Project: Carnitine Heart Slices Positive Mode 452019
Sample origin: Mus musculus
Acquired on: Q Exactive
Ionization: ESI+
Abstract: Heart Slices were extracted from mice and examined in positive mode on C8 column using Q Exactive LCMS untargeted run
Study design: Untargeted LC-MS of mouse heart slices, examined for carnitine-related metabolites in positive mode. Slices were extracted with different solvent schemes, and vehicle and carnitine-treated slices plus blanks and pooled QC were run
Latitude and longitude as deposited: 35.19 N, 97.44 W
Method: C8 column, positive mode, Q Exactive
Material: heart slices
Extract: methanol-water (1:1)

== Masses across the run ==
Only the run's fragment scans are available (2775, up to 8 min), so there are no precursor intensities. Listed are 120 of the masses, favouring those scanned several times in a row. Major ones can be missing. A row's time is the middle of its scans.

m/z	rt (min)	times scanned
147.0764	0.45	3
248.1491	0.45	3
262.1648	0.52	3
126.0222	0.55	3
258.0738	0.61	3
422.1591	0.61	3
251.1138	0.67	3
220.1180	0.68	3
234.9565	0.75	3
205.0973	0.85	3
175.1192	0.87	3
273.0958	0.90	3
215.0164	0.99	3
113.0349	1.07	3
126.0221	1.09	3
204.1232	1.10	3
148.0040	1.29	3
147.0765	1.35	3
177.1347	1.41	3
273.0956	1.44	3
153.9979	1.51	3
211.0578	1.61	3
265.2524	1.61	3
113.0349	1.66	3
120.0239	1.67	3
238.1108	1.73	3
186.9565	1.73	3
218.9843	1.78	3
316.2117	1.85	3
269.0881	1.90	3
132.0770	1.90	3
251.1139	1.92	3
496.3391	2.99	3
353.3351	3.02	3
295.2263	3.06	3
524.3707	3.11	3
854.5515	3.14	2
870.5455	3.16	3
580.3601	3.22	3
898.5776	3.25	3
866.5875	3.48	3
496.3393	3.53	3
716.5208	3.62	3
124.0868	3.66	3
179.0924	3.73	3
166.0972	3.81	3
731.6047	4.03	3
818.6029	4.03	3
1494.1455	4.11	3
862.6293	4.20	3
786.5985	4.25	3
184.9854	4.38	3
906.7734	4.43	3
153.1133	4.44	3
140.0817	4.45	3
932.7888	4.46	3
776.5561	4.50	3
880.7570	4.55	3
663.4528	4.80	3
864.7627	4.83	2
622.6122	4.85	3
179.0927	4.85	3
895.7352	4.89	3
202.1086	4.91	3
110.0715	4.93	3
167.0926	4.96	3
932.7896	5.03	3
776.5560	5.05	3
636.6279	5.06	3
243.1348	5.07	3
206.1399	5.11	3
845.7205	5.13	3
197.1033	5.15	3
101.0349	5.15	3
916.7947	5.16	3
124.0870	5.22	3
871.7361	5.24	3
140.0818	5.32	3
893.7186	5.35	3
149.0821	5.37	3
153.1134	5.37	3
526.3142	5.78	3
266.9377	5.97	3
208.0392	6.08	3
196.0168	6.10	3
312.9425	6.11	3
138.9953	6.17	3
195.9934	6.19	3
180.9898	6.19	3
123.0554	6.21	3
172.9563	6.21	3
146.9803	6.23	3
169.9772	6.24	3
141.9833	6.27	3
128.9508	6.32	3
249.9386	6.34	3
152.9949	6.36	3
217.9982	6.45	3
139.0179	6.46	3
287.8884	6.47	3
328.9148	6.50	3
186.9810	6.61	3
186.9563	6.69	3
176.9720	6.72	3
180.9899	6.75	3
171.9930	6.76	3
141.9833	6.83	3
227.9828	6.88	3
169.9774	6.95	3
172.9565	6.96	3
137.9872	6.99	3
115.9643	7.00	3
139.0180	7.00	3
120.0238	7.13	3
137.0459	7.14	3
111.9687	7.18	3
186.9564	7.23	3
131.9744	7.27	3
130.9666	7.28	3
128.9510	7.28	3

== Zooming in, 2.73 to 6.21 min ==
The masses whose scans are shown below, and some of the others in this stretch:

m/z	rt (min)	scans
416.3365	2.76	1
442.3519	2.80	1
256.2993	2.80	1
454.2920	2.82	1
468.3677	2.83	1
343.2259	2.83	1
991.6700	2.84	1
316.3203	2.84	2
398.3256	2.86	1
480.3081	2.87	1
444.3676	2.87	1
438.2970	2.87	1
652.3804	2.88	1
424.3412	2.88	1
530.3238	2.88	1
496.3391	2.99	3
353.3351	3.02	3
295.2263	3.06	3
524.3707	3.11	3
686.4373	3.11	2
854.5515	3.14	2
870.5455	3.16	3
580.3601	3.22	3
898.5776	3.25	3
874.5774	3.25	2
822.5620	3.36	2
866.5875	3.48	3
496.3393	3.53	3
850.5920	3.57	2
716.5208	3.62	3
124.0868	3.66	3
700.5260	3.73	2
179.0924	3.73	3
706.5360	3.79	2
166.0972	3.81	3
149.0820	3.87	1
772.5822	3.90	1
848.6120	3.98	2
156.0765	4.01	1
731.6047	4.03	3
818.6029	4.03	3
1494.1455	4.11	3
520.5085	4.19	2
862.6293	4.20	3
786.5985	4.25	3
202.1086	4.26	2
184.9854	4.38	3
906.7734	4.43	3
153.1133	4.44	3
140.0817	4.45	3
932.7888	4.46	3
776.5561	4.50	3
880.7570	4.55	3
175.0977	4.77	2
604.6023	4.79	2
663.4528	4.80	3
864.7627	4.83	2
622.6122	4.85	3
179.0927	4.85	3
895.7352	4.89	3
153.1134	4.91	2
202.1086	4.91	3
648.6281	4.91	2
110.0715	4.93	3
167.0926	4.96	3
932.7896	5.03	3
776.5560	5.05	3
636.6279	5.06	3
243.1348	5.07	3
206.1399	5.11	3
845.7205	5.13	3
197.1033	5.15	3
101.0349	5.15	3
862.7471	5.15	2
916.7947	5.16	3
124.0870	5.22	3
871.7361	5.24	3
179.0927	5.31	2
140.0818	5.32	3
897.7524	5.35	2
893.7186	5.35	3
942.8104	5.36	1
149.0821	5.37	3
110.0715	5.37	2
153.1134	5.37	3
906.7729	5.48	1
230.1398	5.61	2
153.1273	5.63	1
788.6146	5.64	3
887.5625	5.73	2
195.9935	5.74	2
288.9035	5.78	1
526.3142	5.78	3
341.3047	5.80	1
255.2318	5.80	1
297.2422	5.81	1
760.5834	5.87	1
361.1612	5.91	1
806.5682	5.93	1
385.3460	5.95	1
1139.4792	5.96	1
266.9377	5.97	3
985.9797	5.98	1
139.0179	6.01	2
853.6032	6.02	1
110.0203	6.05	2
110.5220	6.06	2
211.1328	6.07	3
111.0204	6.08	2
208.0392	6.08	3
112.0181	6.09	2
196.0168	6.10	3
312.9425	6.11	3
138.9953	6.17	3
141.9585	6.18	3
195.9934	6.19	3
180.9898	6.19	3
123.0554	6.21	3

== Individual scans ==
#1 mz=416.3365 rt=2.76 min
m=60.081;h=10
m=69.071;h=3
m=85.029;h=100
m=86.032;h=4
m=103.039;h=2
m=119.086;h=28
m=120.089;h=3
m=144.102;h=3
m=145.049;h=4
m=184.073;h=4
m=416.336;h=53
Lipid: CAR 16:0;O (C23H45NO5, [M+H]+). Only the carbons, unsaturation and extra oxygens of the chain are known.
Peak assignments:
  416.336 = C23H46NO5+ (precursor)
  119.086 = C9H11+
  85.029 = C4H5O2+
  60.081 = C3H10N+

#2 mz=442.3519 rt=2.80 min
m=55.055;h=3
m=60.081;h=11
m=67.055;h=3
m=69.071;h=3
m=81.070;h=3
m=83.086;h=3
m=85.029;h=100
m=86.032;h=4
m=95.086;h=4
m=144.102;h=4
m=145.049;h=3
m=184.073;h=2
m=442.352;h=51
[M+H]+ of CAR 18:1;O, C25H47NO5 (rule-based lipid annotation).
Peak assignments:
  442.352 = C25H48NO5+ (precursor)
  85.029 = C4H5O2+
  60.081 = C3H10N+

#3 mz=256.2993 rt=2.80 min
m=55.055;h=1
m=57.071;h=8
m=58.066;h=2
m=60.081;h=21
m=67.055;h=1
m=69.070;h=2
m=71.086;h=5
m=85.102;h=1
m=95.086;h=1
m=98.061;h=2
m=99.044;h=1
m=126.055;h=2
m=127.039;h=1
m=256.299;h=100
[M]+ of C17H38N: Trimethyltetradecylammonium, CCCCCCCCCCCCCC[N+](C)(C)C, or an isomer much like it. (p = 0.91). Likely class: Organonitrogen compounds.
Peak assignments:
  256.299 = C17H38N+ (precursor)
  85.102 = C6H13+ (C11H25N lost)
  71.086 = C5H11+ (C12H27N lost)
  69.070 = C5H9+
  60.081 = C3H10N+ (C14H28 lost)
  58.066 = C3H8N+ (C14H30 lost)
  57.071 = C4H9+ (C13H29N lost)
  55.055 = C4H7+

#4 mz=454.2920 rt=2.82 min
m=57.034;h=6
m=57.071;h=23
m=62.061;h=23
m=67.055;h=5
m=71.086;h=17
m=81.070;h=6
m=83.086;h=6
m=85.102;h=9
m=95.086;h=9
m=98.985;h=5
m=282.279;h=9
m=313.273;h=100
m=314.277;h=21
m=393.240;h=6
Elutes with scan 1, and together they fit one molecule, C23H45NO5, as [M+H]+ there and [M+K]+ here. Without that clue: lysophosphatidylethanolamine; LPE 16:0; C21H44NO7P; [M+H]+.
Peak assignments:
  393.240 = C19H38O6P+ (C2H7NO lost)
  282.279 = C18H36NO+ (C3H9O6P lost)
  98.985 = H4O4P+
  95.086 = C7H11+
  85.102 = C6H13+
  83.086 = C6H11+
  81.070 = C6H9+
  71.086 = C5H11+
  67.055 = C5H7+
  62.061 = C2H8NO+
  57.071 = C4H9+
  57.034 = C3H5O+

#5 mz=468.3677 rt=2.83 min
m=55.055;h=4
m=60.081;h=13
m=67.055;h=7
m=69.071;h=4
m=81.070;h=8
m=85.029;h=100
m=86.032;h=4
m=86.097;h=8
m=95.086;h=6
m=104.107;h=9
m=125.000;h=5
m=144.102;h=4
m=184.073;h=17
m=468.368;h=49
CAR 20:2;O, C27H49NO5, [M+H]+; acylcarnitine by its class-specific fragments.
Peak assignments:
  468.368 = C27H50NO5+ (precursor)
  144.102 = C7H14NO2+
  104.107 = C5H14NO+
  95.086 = C7H11+
  86.097 = C5H12N+
  85.029 = C4H5O2+
  81.070 = C6H9+
  69.071 = C5H9+
  67.055 = C5H7+
  60.081 = C3H10N+

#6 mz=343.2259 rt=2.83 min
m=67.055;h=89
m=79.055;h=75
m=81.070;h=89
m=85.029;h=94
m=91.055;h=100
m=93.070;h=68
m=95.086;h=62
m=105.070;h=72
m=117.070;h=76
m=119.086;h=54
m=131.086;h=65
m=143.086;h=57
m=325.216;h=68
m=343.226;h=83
The ion is best explained as C22H31O3+.
Peak assignments:
  343.226 = C22H31O3+ (precursor)
  143.086 = C11H11+
  131.086 = C10H11+
  119.086 = C9H11+
  117.070 = C9H9+
  105.070 = C8H9+
  95.086 = C7H11+
  93.070 = C7H9+
  91.055 = C7H7+
  85.029 = C4H5O2+
  81.070 = C6H9+
  79.055 = C6H7+
  67.055 = C5H7+

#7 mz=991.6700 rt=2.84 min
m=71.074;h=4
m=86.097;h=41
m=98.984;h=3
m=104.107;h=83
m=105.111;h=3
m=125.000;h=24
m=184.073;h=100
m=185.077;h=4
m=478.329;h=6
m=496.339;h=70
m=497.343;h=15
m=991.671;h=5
Composition C48H101N2O14P2+; not identified further. (p = 0.98). Likely class: Glycerophospholipids.
Peak assignments:
  991.671 = C48H101N2O14P2+ (precursor)
  478.329 = C24H49NO6P+
  125.000 = C2H6O4P+
  104.107 = C5H14NO+
  86.097 = C5H12N+

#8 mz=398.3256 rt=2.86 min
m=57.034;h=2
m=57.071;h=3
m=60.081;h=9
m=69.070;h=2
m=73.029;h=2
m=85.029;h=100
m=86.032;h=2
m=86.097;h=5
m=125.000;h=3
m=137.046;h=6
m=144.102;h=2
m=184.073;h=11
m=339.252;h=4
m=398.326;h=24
CAR 16:1, C23H43NO4, [M+H]+; acylcarnitine by its class-specific fragments.
Peak assignments:
  398.326 = C23H44NO4+ (precursor)
  86.097 = C5H12N+
  85.029 = C4H5O2+
  60.081 = C3H10N+

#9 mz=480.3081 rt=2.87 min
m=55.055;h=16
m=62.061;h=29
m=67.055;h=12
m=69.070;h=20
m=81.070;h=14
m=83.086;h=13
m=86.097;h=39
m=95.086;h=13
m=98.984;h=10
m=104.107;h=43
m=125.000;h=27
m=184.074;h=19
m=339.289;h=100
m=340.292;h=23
Appears at about the same time as scan 2, and the two masses fit one molecule, C25H47NO5, as [M+H]+ there and [M+K]+ here. From this scan alone: Composition C23H47NO7P+; not identified further. (p = 0.99). Likely class: Glycerophospholipids.
Peak assignments:
  339.289 = C21H39O3+ (C2H8NO4P lost)
  125.000 = C2H6O4P+
  104.107 = C5H14NO+
  98.984 = H4O4P+
  95.086 = C7H11+
  86.097 = C5H12N+
  83.086 = C6H11+
  81.070 = C6H9+
  69.070 = C5H9+
  67.055 = C5H7+
  62.061 = C2H8NO+
  55.055 = C4H7+

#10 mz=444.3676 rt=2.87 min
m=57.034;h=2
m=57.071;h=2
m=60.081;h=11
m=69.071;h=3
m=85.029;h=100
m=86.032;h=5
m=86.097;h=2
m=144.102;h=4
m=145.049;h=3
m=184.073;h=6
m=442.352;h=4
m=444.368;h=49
Fragments are those of a acylcarnitine. Mass fits CAR 18:0;O, C25H49NO5, as [M+H]+.
Peak assignments:
  444.368 = C25H50NO5+ (precursor)
  85.029 = C4H5O2+
  60.081 = C3H10N+

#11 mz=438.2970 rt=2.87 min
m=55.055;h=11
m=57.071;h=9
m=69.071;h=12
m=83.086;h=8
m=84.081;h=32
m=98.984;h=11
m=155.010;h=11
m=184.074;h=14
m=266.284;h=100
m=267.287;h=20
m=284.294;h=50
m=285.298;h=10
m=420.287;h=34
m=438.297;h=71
[M+H]+ of C21H44NO6P. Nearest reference: LPE O-16:1; the fit is partial. Compound class: ether lysophosphatidylethanolamine.
Peak assignments:
  438.297 = C21H45NO6P+ (precursor)
  420.287 = C21H43NO5P+ (H2O lost)
  284.294 = C18H38NO+ (C3H7O5P lost)
  266.284 = C18H36N+ (C3H9O6P lost)
  155.010 = C3H8O5P+
  98.984 = H4O4P+
  84.081 = C5H10N+
  83.086 = C6H11+

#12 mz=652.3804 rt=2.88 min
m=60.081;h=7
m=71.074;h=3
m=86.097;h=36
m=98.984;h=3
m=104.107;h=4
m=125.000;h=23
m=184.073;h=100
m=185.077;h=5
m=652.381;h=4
Best ion formula, uncertain: C31H59NO11P+.
Peak assignments:
  652.381 = C31H59NO11P+ (precursor)
  125.000 = C2H6O4P+
  86.097 = C5H12N+
  60.081 = C3H10N+

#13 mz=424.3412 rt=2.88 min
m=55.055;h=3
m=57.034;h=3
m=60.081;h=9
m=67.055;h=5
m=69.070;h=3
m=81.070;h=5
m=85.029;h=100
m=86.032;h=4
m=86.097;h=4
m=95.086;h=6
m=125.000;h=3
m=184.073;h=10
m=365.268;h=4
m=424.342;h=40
Composition C25H46NO4+; not identified further. (p = 0.99). Likely class: Fatty Acyls.
Peak assignments:
  424.342 = C25H46NO4+ (precursor)
  365.268 = C22H37O4+ (C3H9N lost)
  95.086 = C7H11+
  86.097 = C5H12N+
  85.029 = C4H5O2+
  81.070 = C6H9+
  67.055 = C5H7+
  60.081 = C3H10N+

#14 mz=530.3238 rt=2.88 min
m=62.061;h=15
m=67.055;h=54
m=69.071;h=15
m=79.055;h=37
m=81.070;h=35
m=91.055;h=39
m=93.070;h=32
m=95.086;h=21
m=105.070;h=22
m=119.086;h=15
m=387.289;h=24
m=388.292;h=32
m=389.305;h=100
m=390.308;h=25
Composition C27H49NO7P+; not identified further. (p = 1.00). Likely class: Glycerophospholipids.
Peak assignments:
  389.305 = C25H41O3+ (C2H8NO4P lost)
  119.086 = C9H11+
  105.070 = C8H9+
  95.086 = C7H11+
  93.070 = C7H9+
  91.055 = C7H7+
  81.070 = C6H9+
  79.055 = C6H7+
  69.071 = C5H9+
  67.055 = C5H7+
  62.061 = C2H8NO+

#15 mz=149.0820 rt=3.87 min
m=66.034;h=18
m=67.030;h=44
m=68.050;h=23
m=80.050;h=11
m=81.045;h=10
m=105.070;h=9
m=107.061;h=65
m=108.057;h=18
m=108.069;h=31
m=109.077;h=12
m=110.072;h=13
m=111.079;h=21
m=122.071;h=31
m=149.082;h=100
Composition C7H9N4+; not identified further. (p = 0.99).
Peak assignments:
  149.082 = C7H9N4+ (precursor)
  122.071 = C6H8N3+ (HCN lost)
  110.072 = C5H8N3+ (C2HN lost)
  109.077 = C6H9N2+ (CN2 lost)
  108.069 = C6H8N2+•
  108.057 = C5H6N3+ (C2H3N lost)
  107.061 = C6H7N2+ (CH2N2 lost)
  81.045 = C4H5N2+ (C3H4N2 lost)
  80.050 = C5H6N+ (C2H3N3 lost)
  68.050 = C4H6N+ (C3H3N3 lost)
  67.030 = C3H3N2+ (C4H6N2 lost)
  66.034 = C4H4N+ (C3H5N3 lost)

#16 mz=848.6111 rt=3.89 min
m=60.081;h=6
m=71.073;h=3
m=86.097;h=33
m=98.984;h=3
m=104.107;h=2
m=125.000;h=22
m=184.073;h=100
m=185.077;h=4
Composition C49H87NO8P+; not identified further. (p = 0.99). Likely class: Glycerophospholipids.
Peak assignments:
  125.000 = C2H6O4P+
  86.097 = C5H12N+
  60.081 = C3H10N+

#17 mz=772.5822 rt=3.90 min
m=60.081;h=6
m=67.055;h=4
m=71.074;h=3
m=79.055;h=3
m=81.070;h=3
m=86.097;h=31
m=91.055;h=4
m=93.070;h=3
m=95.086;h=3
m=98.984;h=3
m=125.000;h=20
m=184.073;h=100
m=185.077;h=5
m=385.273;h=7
Composition C43H83NO8P+; not identified further. (p = 0.99). Likely class: Glycerophospholipids.
Peak assignments:
  125.000 = C2H6O4P+
  91.055 = C7H7+
  86.097 = C5H12N+
  60.081 = C3H10N+

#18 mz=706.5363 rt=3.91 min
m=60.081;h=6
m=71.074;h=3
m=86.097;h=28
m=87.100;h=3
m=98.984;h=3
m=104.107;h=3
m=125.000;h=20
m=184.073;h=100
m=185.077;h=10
phosphatidylcholine; PC 30:0; C38H76NO8P; [M+H]+. Sum composition; the individual chains are not resolved.
Peak assignments:
  125.000 = C2H6O4P+
  86.097 = C5H12N+
  60.081 = C3H10N+

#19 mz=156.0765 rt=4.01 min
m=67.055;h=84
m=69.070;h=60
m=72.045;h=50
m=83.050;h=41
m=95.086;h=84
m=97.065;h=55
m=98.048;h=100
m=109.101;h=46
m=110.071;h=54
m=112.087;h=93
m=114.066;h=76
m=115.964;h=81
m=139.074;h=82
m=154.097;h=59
Composition C6H10N3O2+; not identified further. (p = 0.90).
Possible structures for C6H9N3O2 [M+H]+ (probability):
  histidine, NC(Cc1c[nH]cn1)C(=O)O: 0.12
  not listed: 0.88
Peak assignments:
  139.074 = C6H9N3O+•
  114.066 = C4H8N3O+ (C2H2O lost)
  112.087 = C5H10N3+ (CO2 lost)
  110.071 = C5H8N3+ (CH2O2 lost)
  83.050 = C5H7O+ (CH3N3O lost)
  72.045 = C3H6NO+ (C3H4N2O lost)
  69.070 = C5H9+ (CHN3O2 lost)
  67.055 = C5H7+ (CH3N3O2 lost)

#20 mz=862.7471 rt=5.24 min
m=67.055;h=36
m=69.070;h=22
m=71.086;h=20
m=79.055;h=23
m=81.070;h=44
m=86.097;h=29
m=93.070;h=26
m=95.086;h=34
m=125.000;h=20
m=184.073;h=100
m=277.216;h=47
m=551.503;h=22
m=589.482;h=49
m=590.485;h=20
Low-mass fragments fit 95.086 C7H11+, 93.070 C7H9+, 86.097 C5H12N+, 81.070 C6H9+, 79.055 C6H7+, 71.086 C5H11+, 69.070 C5H9+, 67.055 C5H7+. No confident formula. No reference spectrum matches.

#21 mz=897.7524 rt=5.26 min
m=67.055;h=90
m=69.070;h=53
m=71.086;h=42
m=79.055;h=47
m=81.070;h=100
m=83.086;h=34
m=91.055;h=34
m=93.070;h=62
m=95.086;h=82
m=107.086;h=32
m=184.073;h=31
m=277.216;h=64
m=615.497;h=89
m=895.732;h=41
Low-mass fragments fit 107.086 C8H11+, 95.086 C7H11+, 93.070 C7H9+, 91.055 C7H7+, 83.086 C6H11+, 81.070 C6H9+, 79.055 C6H7+, 71.086 C5H11+, 69.070 C5H9+, 67.055 C5H7+. Often a marker: 91.055 (benzyl or tropylium); isomers are possible. No confident formula. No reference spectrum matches.

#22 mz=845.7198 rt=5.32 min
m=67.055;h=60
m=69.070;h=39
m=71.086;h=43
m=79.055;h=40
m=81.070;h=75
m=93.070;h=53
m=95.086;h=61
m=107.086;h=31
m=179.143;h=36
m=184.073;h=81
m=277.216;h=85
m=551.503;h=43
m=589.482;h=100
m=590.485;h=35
Low-mass fragments fit 107.086 C8H11+, 95.086 C7H11+, 93.070 C7H9+, 81.070 C6H9+, 79.055 C6H7+, 71.086 C5H11+, 69.070 C5H9+, 67.055 C5H7+. No confident formula. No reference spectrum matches.

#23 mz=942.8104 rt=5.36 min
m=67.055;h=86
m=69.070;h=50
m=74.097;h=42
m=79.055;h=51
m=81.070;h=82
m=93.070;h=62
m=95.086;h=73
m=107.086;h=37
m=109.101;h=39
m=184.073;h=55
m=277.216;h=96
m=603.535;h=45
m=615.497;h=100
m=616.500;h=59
Low-mass fragments fit 109.101 C8H13+, 107.086 C8H11+, 95.086 C7H11+, 93.070 C7H9+, 81.070 C6H9+, 79.055 C6H7+, 74.097 C4H12N+, 69.070 C5H9+, 67.055 C5H7+. No confident formula. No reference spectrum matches.

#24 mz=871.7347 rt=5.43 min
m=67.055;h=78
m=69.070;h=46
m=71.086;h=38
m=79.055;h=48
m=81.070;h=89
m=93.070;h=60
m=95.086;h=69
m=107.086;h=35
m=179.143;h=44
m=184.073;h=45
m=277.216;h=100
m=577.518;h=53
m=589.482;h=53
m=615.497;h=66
Low-mass fragments fit 107.086 C8H11+, 95.086 C7H11+, 93.070 C7H9+, 81.070 C6H9+, 79.055 C6H7+, 71.086 C5H11+, 69.070 C5H9+, 67.055 C5H7+. No confident formula. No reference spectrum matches.

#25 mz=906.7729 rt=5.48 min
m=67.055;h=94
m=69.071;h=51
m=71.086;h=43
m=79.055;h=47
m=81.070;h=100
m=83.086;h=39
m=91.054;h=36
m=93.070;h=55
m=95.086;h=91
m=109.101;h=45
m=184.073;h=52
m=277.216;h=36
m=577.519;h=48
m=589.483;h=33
Low-mass fragments fit 109.101 C8H13+, 95.086 C7H11+, 93.070 C7H9+, 91.054 C7H7+, 83.086 C6H11+, 81.070 C6H9+, 79.055 C6H7+, 71.086 C5H11+, 69.071 C5H9+, 67.055 C5H7+. Often a marker: 91.054 (benzyl or tropylium); isomers are possible. No confident formula. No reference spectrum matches.

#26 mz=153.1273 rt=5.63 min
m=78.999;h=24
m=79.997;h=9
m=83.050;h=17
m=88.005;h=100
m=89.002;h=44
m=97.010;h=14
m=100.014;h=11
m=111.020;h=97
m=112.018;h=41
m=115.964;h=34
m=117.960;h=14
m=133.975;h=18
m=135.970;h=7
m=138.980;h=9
C10H17O+; most likely C10H16O as [M+H]+. No structure assigned. Some main peaks are unassigned, so the spectrum may be mixed.

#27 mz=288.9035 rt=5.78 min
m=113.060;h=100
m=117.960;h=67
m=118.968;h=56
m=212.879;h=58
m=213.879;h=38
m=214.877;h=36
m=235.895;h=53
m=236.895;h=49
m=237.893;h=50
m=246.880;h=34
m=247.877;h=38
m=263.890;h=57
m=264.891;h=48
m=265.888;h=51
Likely inorganic or metal-containing ion. (p = 0.80)

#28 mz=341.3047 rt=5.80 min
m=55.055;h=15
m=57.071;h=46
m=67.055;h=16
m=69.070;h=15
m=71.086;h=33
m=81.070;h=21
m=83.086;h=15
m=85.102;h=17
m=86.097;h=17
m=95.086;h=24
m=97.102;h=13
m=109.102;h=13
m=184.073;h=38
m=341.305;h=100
Low-mass fragments fit 109.102 C8H13+, 97.102 C7H13+, 95.086 C7H11+, 86.097 C5H12N+, 85.102 C6H13+, 83.086 C6H11+, 81.070 C6H9+, 71.086 C5H11+, 69.070 C5H9+, 67.055 C5H7+, 57.071 C4H9+, 55.055 C4H7+. No confident formula. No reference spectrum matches.

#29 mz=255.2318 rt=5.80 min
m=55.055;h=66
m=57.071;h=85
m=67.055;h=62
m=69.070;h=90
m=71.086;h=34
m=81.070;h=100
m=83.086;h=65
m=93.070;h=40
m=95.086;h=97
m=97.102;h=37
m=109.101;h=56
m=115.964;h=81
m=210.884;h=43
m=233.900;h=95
Composition C16H31O2+; not identified further. (p = 1.00). Likely class: Fatty Acyls.
Peak assignments:
  109.101 = C8H13+ (C8H18O2 lost)
  97.102 = C7H13+ (C9H18O2 lost)
  95.086 = C7H11+ (C9H20O2 lost)
  93.070 = C7H9+
  83.086 = C6H11+ (C10H20O2 lost)
  81.070 = C6H9+ (C10H22O2 lost)
  71.086 = C5H11+ (C11H20O2 lost)
  69.070 = C5H9+ (C11H22O2 lost)
  67.055 = C5H7+ (C11H24O2 lost)
  57.071 = C4H9+ (C12H22O2 lost)
  55.055 = C4H7+

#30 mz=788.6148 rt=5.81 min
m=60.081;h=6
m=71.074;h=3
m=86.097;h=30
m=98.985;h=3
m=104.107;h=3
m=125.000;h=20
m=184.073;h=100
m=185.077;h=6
Fragments are those of a phosphatidylcholine. Mass fits PC 36:1, C44H86NO8P, as [M+H]+.
Peak assignments:
  125.000 = C2H6O4P+
  86.097 = C5H12N+
  60.081 = C3H10N+

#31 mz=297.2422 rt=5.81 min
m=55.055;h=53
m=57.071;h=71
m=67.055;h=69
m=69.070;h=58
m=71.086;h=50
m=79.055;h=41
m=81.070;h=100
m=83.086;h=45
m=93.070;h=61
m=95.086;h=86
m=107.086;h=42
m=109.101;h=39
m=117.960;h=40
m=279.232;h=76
Composition C18H33O3+; not identified further. (p = 1.00).
Peak assignments:
  279.232 = C18H31O2+ (H2O lost)
  109.101 = C8H13+ (C10H20O3 lost)
  107.086 = C8H11+ (C10H22O3 lost)
  95.086 = C7H11+
  93.070 = C7H9+
  83.086 = C6H11+
  81.070 = C6H9+
  79.055 = C6H7+
  71.086 = C5H11+
  69.070 = C5H9+
  67.055 = C5H7+
  57.071 = C4H9+
  55.055 = C4H7+

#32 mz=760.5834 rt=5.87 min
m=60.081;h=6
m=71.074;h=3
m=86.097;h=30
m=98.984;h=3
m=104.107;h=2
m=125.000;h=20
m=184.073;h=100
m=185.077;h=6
Level 3: PC 34:1 | C42H82NO8P | [M+H]+. Only the total of carbons and double bonds is known.
Peak assignments:
  125.000 = C2H6O4P+
  86.097 = C5H12N+
  60.081 = C3H10N+

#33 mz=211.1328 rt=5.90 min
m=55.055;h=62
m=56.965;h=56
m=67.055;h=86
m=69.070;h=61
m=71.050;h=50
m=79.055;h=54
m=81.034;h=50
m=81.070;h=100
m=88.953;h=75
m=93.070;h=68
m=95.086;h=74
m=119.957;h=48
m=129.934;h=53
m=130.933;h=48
Low-mass fragments fit 95.086 C7H11+, 93.070 C7H9+, 81.070 C6H9+, 81.034 C5H5O+, 79.055 C6H7+, 71.050 C4H7O+, 69.070 C5H9+, 67.055 C5H7+, 55.055 C4H7+. No confident formula. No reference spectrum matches.

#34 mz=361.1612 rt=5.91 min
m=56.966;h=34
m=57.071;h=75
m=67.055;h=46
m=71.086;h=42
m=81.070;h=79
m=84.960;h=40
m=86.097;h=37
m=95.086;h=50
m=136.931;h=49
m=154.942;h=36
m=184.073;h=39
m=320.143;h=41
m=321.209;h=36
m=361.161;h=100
Low-mass fragments fit 95.086 C7H11+, 86.097 C5H12N+, 81.070 C6H9+, 71.086 C5H11+, 67.055 C5H7+, 57.071 C4H9+. No confident formula. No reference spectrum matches.

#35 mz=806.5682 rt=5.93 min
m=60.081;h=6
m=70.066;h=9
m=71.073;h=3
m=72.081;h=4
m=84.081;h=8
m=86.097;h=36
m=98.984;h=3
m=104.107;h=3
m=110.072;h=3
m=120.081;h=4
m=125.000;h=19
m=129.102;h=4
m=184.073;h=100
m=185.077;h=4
phosphatidylcholine; PC 38:6; C46H80NO8P; [M+H]+.
Peak assignments:
  125.000 = C2H6O4P+
  86.097 = C5H12N+
  84.081 = C5H10N+
  72.081 = C4H10N+
  70.066 = C4H8N+
  60.081 = C3H10N+

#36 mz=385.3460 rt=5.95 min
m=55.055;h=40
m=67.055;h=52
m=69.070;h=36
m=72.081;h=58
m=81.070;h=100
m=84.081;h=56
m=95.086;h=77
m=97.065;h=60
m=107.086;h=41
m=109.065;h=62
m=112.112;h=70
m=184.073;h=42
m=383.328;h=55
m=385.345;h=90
Low-mass fragments fit 112.112 C7H14N+, 109.065 C7H9O+, 107.086 C8H11+, 97.065 C6H9O+, 95.086 C7H11+, 84.081 C5H10N+, 81.070 C6H9+, 72.081 C4H10N+, 69.070 C5H9+, 67.055 C5H7+, 55.055 C4H7+. Often a marker: 84.081 (lysine or pipecolate immonium); isomers are possible. No confident formula. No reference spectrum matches.

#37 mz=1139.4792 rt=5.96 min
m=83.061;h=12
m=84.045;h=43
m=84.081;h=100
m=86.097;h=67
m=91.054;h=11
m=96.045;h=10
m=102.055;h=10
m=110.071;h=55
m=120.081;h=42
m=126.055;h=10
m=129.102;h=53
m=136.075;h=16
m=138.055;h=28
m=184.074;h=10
Best ion formula, uncertain: C55H71N12O11S2+. (p = 0.59).
Peak assignments:
  138.055 = C7H8NO2+
  136.075 = C8H10NO+
  129.102 = C6H13N2O+
  126.055 = C6H8NO2+
  120.081 = C8H10N+
  110.071 = C5H8N3+
  102.055 = C4H8NO2+
  96.045 = C5H6NO+
  91.054 = C7H7+
  86.097 = C5H12N+
  84.081 = C5H10N+
  84.045 = C4H6NO+
  83.061 = C4H7N2+

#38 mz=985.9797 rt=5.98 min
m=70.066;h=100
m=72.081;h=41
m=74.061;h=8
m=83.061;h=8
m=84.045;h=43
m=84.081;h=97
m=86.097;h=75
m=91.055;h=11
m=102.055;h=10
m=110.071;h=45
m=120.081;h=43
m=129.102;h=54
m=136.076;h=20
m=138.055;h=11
Low-mass fragments fit 136.076 C8H10NO+, 120.081 C8H10N+, 110.071 C5H8N3+, 102.055 C4H8NO2+, 91.055 C7H7+, 86.097 C5H12N+, 84.081 C5H10N+, 84.045 C4H6NO+, 83.061 C4H7N2+, 74.061 C3H8NO+, 72.081 C4H10N+, 70.066 C4H8N+. Often a marker: 136.076 (tyrosine immonium), 120.081 (phenylalanine immonium), 110.071 (histidine immonium); isomers are possible. No confident formula. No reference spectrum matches.

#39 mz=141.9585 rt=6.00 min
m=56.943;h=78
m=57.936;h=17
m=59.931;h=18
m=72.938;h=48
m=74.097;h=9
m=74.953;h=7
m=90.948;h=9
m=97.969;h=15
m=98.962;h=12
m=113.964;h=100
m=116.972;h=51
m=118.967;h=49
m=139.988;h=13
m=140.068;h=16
Likely inorganic or metal-containing ion. (p = 0.80)

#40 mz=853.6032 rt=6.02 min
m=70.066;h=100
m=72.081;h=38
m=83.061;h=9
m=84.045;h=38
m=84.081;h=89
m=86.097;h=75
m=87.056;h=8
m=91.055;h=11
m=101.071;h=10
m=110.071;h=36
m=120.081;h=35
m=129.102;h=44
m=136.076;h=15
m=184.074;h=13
Low-mass fragments fit 120.081 C8H10N+, 110.071 C5H8N3+, 101.071 C4H9N2O+, 91.055 C7H7+, 87.056 C3H7N2O+, 86.097 C5H12N+, 84.081 C5H10N+, 84.045 C4H6NO+, 83.061 C4H7N2+, 72.081 C4H10N+, 70.066 C4H8N+. Often a marker: 120.081 (phenylalanine immonium), 110.071 (histidine immonium), 84.081 (lysine or pipecolate immonium); isomers are possible. No confident formula. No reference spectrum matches.

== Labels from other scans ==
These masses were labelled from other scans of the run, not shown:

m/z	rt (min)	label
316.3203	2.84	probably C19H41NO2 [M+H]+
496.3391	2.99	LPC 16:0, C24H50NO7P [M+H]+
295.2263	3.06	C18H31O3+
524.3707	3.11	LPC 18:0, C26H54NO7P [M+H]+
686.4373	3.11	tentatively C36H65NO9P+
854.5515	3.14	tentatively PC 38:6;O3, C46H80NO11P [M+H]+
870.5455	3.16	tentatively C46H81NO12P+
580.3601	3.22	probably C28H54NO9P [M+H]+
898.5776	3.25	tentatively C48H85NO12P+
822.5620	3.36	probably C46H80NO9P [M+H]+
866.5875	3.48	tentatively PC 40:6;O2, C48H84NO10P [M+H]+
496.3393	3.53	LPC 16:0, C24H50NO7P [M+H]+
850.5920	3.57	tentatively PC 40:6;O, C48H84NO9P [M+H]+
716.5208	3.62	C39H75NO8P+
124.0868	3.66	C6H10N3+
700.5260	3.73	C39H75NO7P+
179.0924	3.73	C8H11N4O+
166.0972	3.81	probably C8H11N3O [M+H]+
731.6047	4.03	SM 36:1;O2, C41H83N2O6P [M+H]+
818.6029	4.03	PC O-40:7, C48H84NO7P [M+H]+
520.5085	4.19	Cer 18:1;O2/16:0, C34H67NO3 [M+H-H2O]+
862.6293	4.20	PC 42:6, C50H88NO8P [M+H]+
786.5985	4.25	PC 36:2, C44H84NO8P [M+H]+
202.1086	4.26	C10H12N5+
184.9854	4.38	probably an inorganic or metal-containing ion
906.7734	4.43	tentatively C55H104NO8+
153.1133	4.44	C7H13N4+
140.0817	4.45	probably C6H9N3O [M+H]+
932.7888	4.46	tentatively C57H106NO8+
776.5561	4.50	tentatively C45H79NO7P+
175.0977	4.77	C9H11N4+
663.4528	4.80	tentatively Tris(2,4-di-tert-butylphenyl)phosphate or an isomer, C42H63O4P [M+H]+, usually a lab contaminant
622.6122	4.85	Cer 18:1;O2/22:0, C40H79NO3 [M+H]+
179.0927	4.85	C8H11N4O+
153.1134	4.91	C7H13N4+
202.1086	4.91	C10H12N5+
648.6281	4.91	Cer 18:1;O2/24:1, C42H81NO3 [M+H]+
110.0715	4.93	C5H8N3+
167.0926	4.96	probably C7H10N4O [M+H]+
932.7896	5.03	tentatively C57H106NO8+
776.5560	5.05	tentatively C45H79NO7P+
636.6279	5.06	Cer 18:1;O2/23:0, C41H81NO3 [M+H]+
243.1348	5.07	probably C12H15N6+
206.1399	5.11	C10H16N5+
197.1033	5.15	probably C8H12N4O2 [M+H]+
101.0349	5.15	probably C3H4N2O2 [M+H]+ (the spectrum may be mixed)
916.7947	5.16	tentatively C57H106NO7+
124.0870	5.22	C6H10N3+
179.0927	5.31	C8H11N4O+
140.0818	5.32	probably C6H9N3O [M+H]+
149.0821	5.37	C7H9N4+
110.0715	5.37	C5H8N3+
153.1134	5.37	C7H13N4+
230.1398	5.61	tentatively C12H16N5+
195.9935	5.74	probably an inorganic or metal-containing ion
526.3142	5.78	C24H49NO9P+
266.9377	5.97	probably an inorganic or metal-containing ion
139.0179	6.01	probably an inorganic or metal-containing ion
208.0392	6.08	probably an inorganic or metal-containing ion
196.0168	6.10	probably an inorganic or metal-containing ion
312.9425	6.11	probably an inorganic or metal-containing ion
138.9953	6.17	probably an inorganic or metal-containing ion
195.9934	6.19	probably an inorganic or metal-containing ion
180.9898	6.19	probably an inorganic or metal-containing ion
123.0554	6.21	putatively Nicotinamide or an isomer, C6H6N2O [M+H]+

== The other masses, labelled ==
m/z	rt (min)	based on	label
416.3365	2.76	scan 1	CAR 16:0;O, C23H45NO5 [M+H]+
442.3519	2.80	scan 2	CAR 18:1;O, C25H47NO5 [M+H]+
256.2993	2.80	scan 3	Trimethyltetradecylammonium or an isomer, C17H38N [M]+, usually a lab contaminant
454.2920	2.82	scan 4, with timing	LPE 16:0, C21H44NO7P [M+H]+, though it may just be [M+K]+ of the molecule that gives 416.3365 (CAR 16:0;O)
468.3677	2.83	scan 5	CAR 20:2;O, C27H49NO5 [M+H]+
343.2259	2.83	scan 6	C22H31O3+
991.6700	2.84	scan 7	C48H101N2O14P2+
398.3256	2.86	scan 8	CAR 16:1, C23H43NO4 [M+H]+
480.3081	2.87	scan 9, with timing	C23H47NO7P+, though it may just be [M+K]+ of the molecule that gives 442.3519 (CAR 18:1;O)
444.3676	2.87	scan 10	CAR 18:0;O, C25H49NO5 [M+H]+
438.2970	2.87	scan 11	tentatively LPE O-16:1 or an isomer, C21H44NO6P [M+H]+
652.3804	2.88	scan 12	tentatively C31H59NO11P+
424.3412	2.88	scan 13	C25H46NO4+
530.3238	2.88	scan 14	C27H49NO7P+
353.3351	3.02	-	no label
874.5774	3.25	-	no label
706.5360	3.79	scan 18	PC 30:0, C38H76NO8P [M+H]+
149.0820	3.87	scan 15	C7H9N4+
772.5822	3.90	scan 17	C43H83NO8P+
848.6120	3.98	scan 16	C49H87NO8P+
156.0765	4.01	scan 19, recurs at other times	C6H10N3O2+ (perhaps background, or a peak's tail)
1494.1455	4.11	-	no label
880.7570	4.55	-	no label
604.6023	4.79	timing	probably [M+H-H2O]+ of the molecule that gives 622.6122 (Cer 18:1;O2/22:0)
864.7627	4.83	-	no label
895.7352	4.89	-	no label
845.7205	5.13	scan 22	no label
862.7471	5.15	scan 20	no label
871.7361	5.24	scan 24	no label
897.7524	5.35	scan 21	no label
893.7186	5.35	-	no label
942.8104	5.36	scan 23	no label
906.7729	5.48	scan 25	no label
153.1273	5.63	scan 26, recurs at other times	probably C10H16O [M+H]+ (the spectrum may be mixed) (perhaps background, or a peak's tail)
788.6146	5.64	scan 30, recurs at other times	PC 36:1, C44H86NO8P [M+H]+ (perhaps background, or a peak's tail)
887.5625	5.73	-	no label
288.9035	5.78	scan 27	probably an inorganic or metal-containing ion
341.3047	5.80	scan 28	no label
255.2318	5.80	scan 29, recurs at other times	C16H31O2+ (perhaps background, or a peak's tail)
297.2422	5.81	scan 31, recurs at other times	C18H33O3+ (perhaps background, or a peak's tail)
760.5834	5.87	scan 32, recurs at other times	PC 34:1, C42H82NO8P [M+H]+ (perhaps background, or a peak's tail)
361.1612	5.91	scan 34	no label
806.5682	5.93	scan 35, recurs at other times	PC 38:6, C46H80NO8P [M+H]+ (perhaps background, or a peak's tail)
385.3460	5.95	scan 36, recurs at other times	no label (perhaps background, or a peak's tail)
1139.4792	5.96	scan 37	tentatively C55H71N12O11S2+
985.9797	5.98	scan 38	no label
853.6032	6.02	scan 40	no label
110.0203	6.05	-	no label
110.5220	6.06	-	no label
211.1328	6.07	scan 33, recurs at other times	no label (perhaps background, or a peak's tail)
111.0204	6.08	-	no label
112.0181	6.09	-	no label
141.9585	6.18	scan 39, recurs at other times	probably an inorganic or metal-containing ion (perhaps background, or a peak's tail)

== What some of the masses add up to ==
- At 4.85 min, 2 masses probably come from one molecule, Cer 18:1;O2/22:0 (C40H79NO3): 622.6122 [M+H]+ and 604.6023 [M+H-H2O]+.